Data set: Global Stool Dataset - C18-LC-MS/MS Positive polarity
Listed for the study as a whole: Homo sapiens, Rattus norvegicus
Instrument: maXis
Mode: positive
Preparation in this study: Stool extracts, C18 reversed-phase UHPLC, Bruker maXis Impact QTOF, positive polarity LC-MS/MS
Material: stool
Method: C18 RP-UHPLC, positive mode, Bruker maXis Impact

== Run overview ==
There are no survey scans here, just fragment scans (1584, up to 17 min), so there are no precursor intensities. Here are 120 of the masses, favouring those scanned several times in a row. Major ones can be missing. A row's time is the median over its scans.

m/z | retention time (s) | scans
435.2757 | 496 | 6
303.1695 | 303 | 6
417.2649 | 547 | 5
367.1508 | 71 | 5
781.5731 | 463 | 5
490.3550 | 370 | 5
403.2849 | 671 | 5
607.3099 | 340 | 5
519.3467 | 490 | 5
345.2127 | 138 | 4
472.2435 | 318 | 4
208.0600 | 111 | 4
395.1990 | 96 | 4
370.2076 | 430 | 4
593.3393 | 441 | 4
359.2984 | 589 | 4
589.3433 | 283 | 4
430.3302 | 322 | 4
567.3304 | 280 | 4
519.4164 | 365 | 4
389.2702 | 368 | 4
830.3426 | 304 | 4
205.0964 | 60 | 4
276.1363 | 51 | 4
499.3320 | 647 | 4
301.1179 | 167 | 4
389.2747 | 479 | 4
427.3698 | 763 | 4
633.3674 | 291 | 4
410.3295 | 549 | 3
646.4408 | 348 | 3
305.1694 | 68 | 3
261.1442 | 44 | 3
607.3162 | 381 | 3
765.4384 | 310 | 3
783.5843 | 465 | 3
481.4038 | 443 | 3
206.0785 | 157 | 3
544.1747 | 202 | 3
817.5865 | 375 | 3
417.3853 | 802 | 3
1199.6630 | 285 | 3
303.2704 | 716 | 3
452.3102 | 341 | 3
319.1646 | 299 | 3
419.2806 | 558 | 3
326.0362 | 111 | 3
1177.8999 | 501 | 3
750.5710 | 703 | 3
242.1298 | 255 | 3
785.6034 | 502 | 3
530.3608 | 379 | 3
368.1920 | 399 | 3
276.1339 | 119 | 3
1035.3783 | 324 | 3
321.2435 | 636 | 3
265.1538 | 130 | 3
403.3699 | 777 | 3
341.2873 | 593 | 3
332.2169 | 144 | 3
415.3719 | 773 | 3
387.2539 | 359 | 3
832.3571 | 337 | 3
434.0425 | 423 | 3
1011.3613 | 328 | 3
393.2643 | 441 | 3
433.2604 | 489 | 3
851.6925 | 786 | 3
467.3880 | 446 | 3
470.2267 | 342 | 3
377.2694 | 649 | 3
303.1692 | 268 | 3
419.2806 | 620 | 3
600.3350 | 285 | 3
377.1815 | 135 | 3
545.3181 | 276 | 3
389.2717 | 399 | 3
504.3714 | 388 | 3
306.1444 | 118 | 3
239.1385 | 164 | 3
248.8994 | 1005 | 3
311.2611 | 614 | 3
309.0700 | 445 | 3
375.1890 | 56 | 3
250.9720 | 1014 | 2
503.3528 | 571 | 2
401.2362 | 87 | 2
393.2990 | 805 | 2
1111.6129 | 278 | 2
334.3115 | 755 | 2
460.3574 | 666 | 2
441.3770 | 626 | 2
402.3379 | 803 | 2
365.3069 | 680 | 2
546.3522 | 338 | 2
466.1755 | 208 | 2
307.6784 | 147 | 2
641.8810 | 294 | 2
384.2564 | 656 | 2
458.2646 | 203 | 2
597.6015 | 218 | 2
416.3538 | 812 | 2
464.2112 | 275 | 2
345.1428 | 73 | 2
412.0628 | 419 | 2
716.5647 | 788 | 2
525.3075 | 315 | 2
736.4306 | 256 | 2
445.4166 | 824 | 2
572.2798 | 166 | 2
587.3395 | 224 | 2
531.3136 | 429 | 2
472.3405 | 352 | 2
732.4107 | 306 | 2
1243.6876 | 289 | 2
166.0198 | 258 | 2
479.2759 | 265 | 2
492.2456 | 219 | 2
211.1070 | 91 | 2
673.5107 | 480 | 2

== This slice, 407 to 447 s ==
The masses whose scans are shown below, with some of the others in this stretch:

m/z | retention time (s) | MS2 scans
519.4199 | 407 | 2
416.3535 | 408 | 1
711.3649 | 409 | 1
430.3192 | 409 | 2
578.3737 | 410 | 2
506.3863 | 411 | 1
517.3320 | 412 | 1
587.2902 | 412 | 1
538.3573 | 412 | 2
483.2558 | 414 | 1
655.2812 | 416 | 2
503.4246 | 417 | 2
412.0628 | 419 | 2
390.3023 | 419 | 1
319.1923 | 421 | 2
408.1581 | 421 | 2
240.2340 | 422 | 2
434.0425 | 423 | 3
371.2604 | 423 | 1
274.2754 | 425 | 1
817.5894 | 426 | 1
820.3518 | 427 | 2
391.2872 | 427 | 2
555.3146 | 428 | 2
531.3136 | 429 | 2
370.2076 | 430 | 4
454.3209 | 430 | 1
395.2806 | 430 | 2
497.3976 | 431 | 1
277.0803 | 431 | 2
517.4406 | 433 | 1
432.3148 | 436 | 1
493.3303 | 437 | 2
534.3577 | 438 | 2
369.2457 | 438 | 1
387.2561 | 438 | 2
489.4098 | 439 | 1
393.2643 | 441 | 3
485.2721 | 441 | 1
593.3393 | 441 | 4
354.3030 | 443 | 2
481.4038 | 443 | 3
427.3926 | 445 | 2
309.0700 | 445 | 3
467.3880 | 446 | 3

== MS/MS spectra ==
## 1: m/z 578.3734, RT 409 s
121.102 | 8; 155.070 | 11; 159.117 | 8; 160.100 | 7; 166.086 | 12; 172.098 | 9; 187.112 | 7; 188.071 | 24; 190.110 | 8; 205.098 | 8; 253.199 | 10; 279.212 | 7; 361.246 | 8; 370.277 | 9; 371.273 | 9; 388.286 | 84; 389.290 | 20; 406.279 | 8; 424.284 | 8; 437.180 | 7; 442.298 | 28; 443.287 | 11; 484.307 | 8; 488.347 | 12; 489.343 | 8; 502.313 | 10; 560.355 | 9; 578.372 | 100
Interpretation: By mass alone: 121.102 C9H13+.

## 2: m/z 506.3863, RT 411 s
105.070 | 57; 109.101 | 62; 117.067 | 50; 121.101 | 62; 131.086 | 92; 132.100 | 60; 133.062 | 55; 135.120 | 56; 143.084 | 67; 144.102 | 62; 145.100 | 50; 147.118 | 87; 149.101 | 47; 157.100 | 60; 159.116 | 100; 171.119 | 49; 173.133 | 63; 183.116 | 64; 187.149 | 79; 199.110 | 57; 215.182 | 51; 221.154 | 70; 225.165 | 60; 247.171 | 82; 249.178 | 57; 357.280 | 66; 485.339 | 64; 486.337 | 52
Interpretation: Assigned ions: 247.171 C16H23O2+, 221.154 C14H21O2+, 187.149 C14H19+, 159.116 C12H15+, 147.118 C11H15+, 131.086 C10H11+. Ion formula probably C30H52NO5+. Estimated probability 0.80.

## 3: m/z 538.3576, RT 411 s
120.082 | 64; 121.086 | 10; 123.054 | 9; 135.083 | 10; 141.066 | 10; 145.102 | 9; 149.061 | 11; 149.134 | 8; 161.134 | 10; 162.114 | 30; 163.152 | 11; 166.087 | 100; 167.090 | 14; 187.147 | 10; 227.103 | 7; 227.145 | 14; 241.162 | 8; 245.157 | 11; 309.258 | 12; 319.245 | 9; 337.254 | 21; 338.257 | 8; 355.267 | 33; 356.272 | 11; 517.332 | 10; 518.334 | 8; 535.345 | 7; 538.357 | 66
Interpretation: Assigned ions: 355.267 C24H35O2+, 337.254 C24H33O+, 227.145 C16H19O+, 166.087 C9H12NO2+, 149.061 C9H9O2+, 120.082 C8H10N+. Level 3: related to the [M+H-H2O]+ ion of Phe-DCA, CC(CCC(=O)NC(Cc1ccccc1)C(=O)O)C1CCC2C3CCC4CC(O)CCC4(C)C3CC(O)C12C, with +O (+15.9949 Da). Ion formula C33H48NO5+. The formula is firmer than the structure.

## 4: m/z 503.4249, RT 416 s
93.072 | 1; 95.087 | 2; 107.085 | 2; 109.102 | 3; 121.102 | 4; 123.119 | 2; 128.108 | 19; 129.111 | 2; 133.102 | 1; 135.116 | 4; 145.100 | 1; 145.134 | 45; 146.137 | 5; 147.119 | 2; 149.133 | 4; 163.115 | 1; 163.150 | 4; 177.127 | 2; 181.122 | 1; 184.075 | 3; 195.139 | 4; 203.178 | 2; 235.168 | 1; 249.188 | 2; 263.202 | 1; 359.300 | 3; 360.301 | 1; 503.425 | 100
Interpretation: Fragments: 163.150 C12H19+, 145.134 C7H17N2O+, 135.116 C10H15+, 128.108 C7H14NO+. C31H55N2O3+; most likely C31H54N2O3 as [M+H]+. No structure assigned. Estimated probability 0.95. Class: Steroids and steroid derivatives.

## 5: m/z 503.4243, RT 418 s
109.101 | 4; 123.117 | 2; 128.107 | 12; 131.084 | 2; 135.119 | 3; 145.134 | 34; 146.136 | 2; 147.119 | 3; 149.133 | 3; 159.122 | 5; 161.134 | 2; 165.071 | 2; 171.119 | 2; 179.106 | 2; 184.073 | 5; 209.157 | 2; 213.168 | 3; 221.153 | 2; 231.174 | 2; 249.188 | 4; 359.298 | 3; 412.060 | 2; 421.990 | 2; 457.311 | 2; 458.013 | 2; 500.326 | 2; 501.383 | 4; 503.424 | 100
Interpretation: Assigned ions: 359.298 C24H39O2+, 249.188 C16H25O2+, 149.133 C11H17+, 145.134 C7H17N2O+, 128.107 C7H14NO+, 109.101 C8H13+. Tentatively CC(=O)NCCCCCNC1CCC2(C)C(CCC3C2CCC2(C)C(C(C)CCC(=O)O)CCC32)C1 or a related isomer (C31H54N2O3, [M+H]+). Estimated probability 0.60. Class: Steroids and steroid derivatives.
Possible structures for C31H54N2O3 [M+H]+ (probability):
- CC(=O)NCCCCCNC1CCC2(C)C(CCC3C2CCC2(C)C(C(C)CCC(=O)O)CCC32)C1 0.07
- CC(=O)NCCCCCNC(=O)CCC(C)C1CCC2C3CCC4CC(O)CCC4(C)C3CCC12C (in silico) 0.04
- something else 0.89

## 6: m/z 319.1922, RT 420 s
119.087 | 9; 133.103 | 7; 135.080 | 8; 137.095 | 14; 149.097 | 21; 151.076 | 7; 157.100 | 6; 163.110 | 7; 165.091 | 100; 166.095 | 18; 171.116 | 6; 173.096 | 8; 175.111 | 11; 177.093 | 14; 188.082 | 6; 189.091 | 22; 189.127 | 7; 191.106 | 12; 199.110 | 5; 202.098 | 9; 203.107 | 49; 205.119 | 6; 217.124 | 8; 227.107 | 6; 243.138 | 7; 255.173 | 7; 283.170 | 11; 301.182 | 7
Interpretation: Composition C19H27O4+; not identified further. Estimated probability 1.00.

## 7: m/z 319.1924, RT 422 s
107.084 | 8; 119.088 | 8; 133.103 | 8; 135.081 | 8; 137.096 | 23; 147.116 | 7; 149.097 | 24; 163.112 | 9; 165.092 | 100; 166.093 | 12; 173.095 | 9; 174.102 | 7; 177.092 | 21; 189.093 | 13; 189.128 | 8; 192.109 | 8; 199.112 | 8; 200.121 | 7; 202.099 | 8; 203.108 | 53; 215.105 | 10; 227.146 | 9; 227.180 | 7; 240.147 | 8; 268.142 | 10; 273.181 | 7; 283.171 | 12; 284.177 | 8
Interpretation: C19H27O4+; most likely C19H26O4 as [M+H]+. No structure assigned. Estimated probability 0.91.

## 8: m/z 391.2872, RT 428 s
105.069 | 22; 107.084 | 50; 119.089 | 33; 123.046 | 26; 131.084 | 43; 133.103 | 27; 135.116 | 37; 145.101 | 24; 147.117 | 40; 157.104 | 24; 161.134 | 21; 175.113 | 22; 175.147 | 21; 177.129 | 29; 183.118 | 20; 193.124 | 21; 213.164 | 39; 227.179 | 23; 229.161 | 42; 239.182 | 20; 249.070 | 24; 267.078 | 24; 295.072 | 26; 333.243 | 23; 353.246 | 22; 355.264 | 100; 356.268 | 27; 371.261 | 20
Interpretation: Assigned ions: 355.264 C24H35O2+, 229.161 C16H21O+, 213.164 C16H21+, 147.117 C11H15+. Composition C24H39O4+; not identified further. Estimated probability 0.99. Class: Steroids and steroid derivatives.

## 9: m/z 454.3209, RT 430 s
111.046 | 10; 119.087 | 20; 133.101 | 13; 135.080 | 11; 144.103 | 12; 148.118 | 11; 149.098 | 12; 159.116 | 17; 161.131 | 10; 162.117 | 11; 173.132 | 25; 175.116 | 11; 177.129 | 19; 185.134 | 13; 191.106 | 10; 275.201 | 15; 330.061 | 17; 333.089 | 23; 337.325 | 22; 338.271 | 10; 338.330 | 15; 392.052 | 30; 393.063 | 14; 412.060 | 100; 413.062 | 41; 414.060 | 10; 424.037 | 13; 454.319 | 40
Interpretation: By mass alone: 144.103 C7H14NO2+, 119.087 C9H11+, 111.046 C6H7O2+.

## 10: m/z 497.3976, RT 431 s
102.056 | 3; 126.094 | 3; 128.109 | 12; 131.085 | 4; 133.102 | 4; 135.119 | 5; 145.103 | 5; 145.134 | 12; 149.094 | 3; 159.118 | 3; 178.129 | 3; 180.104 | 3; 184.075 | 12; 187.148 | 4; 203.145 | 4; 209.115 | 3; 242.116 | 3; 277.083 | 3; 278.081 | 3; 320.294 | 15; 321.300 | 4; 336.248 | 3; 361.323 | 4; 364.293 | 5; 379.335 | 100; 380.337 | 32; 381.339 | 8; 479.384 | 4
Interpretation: Fragment formulas: 379.335 C23H43N2O2+, 320.294 C21H38NO+, 145.134 C7H17N2O+, 128.109 C7H14NO+. Ion formula probably C28H53N2O5+. Estimated probability 0.77.

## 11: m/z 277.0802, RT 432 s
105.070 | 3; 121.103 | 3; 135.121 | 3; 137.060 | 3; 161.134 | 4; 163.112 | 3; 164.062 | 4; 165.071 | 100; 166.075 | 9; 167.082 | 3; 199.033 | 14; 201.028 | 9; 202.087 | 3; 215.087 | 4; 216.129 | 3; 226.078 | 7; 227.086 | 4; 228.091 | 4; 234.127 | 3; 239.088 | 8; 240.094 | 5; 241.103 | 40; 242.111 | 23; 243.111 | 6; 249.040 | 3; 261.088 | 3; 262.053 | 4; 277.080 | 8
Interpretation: Tentatively (2-Chlorophenyl)diphenylmethanol, OC(c1ccccc1)(c1ccccc1)c1ccccc1Cl or a related isomer (C19H15ClO, [M+H-H2O]+). Estimated probability 0.52. Class: Triphenyl compounds.
Possible structures for C19H15ClO [M+H-H2O]+ (probability):
- (2-Chlorophenyl)diphenylmethanol, OC(c1ccccc1)(c1ccccc1)c1ccccc1Cl 0.43
- something else 0.57

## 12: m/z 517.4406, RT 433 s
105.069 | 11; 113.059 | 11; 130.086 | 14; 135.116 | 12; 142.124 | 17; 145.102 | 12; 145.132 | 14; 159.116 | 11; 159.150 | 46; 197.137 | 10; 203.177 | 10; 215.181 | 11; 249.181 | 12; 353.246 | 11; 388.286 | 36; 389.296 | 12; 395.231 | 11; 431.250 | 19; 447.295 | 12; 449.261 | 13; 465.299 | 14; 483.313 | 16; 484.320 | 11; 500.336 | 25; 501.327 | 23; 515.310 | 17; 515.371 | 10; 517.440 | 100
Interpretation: By mass alone: 145.102 C11H13+, 142.124 C8H16NO+.

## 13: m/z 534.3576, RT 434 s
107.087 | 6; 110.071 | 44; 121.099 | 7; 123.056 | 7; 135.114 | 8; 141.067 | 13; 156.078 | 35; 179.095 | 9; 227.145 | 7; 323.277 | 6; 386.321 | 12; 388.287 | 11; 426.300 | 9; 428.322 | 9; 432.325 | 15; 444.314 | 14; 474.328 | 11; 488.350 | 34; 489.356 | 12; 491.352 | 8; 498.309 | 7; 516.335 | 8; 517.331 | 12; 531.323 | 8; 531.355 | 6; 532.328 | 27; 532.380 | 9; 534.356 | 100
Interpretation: Candidate ion formulas, none certain: C29H48N3O6+, score 0.77. Top candidate: [M+H]+ of C29H47N3O6. Neutral losses: NH3 to 517.331, HNCO to 491.352, CH2O2 to 488.350. By mass alone: 107.087 C8H11+.

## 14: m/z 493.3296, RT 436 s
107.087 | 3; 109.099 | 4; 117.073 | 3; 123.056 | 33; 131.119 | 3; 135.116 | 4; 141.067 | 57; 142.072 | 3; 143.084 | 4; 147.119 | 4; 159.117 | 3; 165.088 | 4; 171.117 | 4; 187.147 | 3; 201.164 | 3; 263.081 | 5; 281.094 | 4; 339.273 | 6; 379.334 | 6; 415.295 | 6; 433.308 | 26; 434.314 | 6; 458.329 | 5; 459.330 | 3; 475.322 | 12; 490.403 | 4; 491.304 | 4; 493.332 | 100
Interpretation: Candidate ion formulas, none certain: C27H45N2O6+, score 0.68; C25H46N2NaO6+, score 0.08. Assuming C27H45N2O6+: fragment formulas: 475.322 C27H43N2O5+, 433.308 C25H41N2O4+, 415.295 C25H39N2O3+, 379.334 C23H43N2O2+, 141.067 C6H9N2O2+, 123.056 C6H7N2O+. Neutral losses: C2H4O2 to 433.308.

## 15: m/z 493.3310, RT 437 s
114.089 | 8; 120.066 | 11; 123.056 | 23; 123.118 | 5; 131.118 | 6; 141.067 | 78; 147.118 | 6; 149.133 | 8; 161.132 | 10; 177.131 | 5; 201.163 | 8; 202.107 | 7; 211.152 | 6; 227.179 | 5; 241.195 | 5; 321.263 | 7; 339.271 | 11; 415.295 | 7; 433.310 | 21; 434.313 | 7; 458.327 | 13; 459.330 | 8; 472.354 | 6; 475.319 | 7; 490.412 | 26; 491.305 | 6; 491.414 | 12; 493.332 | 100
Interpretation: Neutral losses: C2H4O2 to 433.310. By mass alone: 147.118 C11H15+, 123.118 C9H15+, 120.066 C4H10NO3+.

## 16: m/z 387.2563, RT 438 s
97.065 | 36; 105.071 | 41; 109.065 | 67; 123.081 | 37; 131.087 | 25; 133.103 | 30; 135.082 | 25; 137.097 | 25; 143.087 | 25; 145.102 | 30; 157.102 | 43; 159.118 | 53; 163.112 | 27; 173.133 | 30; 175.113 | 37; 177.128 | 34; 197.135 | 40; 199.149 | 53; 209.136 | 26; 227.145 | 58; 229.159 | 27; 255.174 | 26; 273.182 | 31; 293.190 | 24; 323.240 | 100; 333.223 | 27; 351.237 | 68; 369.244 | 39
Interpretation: Fragment formulas: 323.240 C23H31O+, 227.145 C16H19O+, 199.149 C15H19+, 159.118 C12H15+, 157.102 C12H13+, 109.065 C7H9O+. [M+H]+ of C24H34O4; best candidate, uncertain: 3,12-Dioxochol-4-en-24-oic Acid, CC(CCC(=O)O)C1CCC2C3CCC4=CC(=O)CCC4(C)C3CC(=O)C12C. Estimated probability 0.57. Class: Steroids and steroid derivatives.
Possible structures for C24H34O4 [M+H]+ (probability):
- 3,12-Dioxochol-4-en-24-oic Acid, CC(CCC(=O)O)C1CCC2C3CCC4=CC(=O)CCC4(C)C3CC(=O)C12C 0.57
- something else 0.43

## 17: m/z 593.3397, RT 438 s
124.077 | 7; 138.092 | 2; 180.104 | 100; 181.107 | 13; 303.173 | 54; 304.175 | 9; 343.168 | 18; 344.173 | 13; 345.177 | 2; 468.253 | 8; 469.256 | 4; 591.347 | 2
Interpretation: [M+H]+ of C33H44N4O6; best candidate, uncertain: Urobilinogen, CCC1=C(C)C(Cc2[nH]c(Cc3[nH]c(CC4NC(=O)C(C)=C4CC)c(C)c3CCC(=O)O)c(CCC(=O)O)c2C)NC1=O. Estimated probability 0.69. Class: Tetrapyrroles and derivatives.
Possible structures for C33H44N4O6 [M+H]+ (probability):
- Urobilinogen, CCC1=C(C)C(Cc2[nH]c(Cc3[nH]c(CC4NC(=O)C(C)=C4CC)c(C)c3CCC(=O)O)c(CCC(=O)O)c2C)NC1=O 0.69
- CCC1=C(C)C(Cc2[nH]c(Cc3[nH]c(CC4NC(=O)C(CC)=C4C)c(C)c3CCC(=O)O)c(CCC(=O)O)c2C)NC1=O 0.06
- something else 0.25

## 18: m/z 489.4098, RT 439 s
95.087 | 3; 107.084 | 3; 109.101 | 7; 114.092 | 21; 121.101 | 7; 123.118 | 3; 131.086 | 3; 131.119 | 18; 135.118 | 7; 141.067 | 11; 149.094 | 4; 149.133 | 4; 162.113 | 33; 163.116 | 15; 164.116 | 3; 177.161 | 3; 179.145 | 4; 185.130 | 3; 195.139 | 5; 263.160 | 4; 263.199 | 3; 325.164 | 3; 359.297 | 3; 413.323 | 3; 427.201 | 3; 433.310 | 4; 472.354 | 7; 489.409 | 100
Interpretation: Ion formula probably C30H53N2O3+. Estimated probability 0.54.

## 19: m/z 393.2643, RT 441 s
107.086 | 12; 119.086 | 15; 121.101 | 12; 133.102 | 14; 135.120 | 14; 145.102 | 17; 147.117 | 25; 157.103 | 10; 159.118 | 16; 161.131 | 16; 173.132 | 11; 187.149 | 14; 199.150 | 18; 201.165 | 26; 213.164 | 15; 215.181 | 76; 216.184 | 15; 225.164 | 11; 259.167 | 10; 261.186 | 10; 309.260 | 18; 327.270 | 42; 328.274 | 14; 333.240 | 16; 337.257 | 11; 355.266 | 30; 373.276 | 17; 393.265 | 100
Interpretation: Fragments: 215.181 C16H23+, 201.165 C15H21+, 147.117 C11H15+. Ion formula probably C21H38NaO5+. Estimated probability 0.50.

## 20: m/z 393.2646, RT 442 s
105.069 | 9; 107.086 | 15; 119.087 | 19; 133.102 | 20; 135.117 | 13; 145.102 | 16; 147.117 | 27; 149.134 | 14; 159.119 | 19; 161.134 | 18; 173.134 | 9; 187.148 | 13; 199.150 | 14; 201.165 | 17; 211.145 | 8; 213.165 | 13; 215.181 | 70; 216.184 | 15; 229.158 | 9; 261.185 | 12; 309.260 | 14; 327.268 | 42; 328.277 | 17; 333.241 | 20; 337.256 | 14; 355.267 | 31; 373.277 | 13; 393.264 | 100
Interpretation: Peaks explained: 333.241 C19H34NaO3+, 215.181 C16H23+, 147.117 C11H15+, 133.102 C10H13+. Ion formula probably C21H38NaO5+. Estimated probability 0.50.

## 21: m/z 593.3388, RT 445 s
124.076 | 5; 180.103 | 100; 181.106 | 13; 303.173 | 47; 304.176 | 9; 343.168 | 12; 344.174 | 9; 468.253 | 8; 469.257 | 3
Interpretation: Peaks explained: 180.103 C10H14NO2+, 124.076 C7H10NO+. [M+H]+ of C33H44N4O6; best candidate, uncertain: Urobilinogen, CCC1=C(C)C(Cc2[nH]c(Cc3[nH]c(CC4NC(=O)C(C)=C4CC)c(C)c3CCC(=O)O)c(CCC(=O)O)c2C)NC1=O. Estimated probability 0.65. Class: Tetrapyrroles and derivatives.
Possible structures for C33H44N4O6 [M+H]+ (probability):
- Urobilinogen, CCC1=C(C)C(Cc2[nH]c(Cc3[nH]c(CC4NC(=O)C(C)=C4CC)c(C)c3CCC(=O)O)c(CCC(=O)O)c2C)NC1=O 0.65
- CCC1=C(C)C(Cc2[nH]c(Cc3[nH]c(CC4NC(=O)C(CC)=C4C)c(C)c3CCC(=O)O)c(CCC(=O)O)c2C)NC1=O 0.06
- something else 0.29

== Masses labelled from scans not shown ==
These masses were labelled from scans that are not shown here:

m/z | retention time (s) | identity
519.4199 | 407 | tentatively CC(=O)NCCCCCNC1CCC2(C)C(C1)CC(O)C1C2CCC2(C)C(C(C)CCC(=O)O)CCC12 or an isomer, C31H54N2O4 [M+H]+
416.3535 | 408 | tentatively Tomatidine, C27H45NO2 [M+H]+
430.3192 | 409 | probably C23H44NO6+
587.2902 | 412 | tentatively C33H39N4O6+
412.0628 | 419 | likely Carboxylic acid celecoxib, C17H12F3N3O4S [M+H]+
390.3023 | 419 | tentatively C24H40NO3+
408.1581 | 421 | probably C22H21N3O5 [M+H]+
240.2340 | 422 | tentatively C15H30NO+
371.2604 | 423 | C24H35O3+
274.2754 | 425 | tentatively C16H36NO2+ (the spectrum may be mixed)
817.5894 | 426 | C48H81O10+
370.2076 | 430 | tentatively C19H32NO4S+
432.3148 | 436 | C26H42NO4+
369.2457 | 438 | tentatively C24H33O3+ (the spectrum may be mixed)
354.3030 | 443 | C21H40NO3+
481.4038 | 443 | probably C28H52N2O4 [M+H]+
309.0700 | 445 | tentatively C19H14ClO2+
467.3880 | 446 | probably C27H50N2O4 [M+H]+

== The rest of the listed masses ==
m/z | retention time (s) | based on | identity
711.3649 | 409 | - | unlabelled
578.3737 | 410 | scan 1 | unlabelled
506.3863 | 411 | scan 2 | tentatively C30H52NO5+
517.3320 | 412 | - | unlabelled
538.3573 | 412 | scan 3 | C33H48NO5+
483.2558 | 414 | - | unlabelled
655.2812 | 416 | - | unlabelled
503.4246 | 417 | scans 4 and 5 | tentatively CC(=O)NCCCCCNC1CCC2(C)C(CCC3C2CCC2(C)C(C(C)CCC(=O)O)CCC32)C1 or an isomer, C31H54N2O3 [M+H]+
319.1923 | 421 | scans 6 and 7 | probably C19H26O4 [M+H]+
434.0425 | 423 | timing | probably [M+Na]+ of the molecule that gives 412.0628 (likely Carboxylic acid celecoxib)
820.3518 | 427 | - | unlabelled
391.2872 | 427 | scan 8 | C24H39O4+
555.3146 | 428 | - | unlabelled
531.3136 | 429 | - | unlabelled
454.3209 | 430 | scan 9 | unlabelled
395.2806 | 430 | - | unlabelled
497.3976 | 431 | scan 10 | tentatively C28H53N2O5+
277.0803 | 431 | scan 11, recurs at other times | tentatively (2-Chlorophenyl)diphenylmethanol or an isomer, C19H15ClO [M+H-H2O]+ (perhaps background, or a peak's tail)
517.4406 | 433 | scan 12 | unlabelled
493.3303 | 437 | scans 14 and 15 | unlabelled
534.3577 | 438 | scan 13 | unlabelled
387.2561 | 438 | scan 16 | tentatively 3,12-Dioxochol-4-en-24-oic Acid, C24H34O4 [M+H]+
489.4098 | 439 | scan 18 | tentatively C30H53N2O3+
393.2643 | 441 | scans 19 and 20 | tentatively C21H38NaO5+
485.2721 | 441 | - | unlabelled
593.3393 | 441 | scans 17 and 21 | tentatively Urobilinogen, C33H44N4O6 [M+H]+
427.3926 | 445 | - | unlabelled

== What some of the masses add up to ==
- At 419 s, 2 masses probably come from one molecule, likely Carboxylic acid celecoxib (C17H12F3N3O4S): 412.0628 [M+H]+ and 434.0425 [M+Na]+.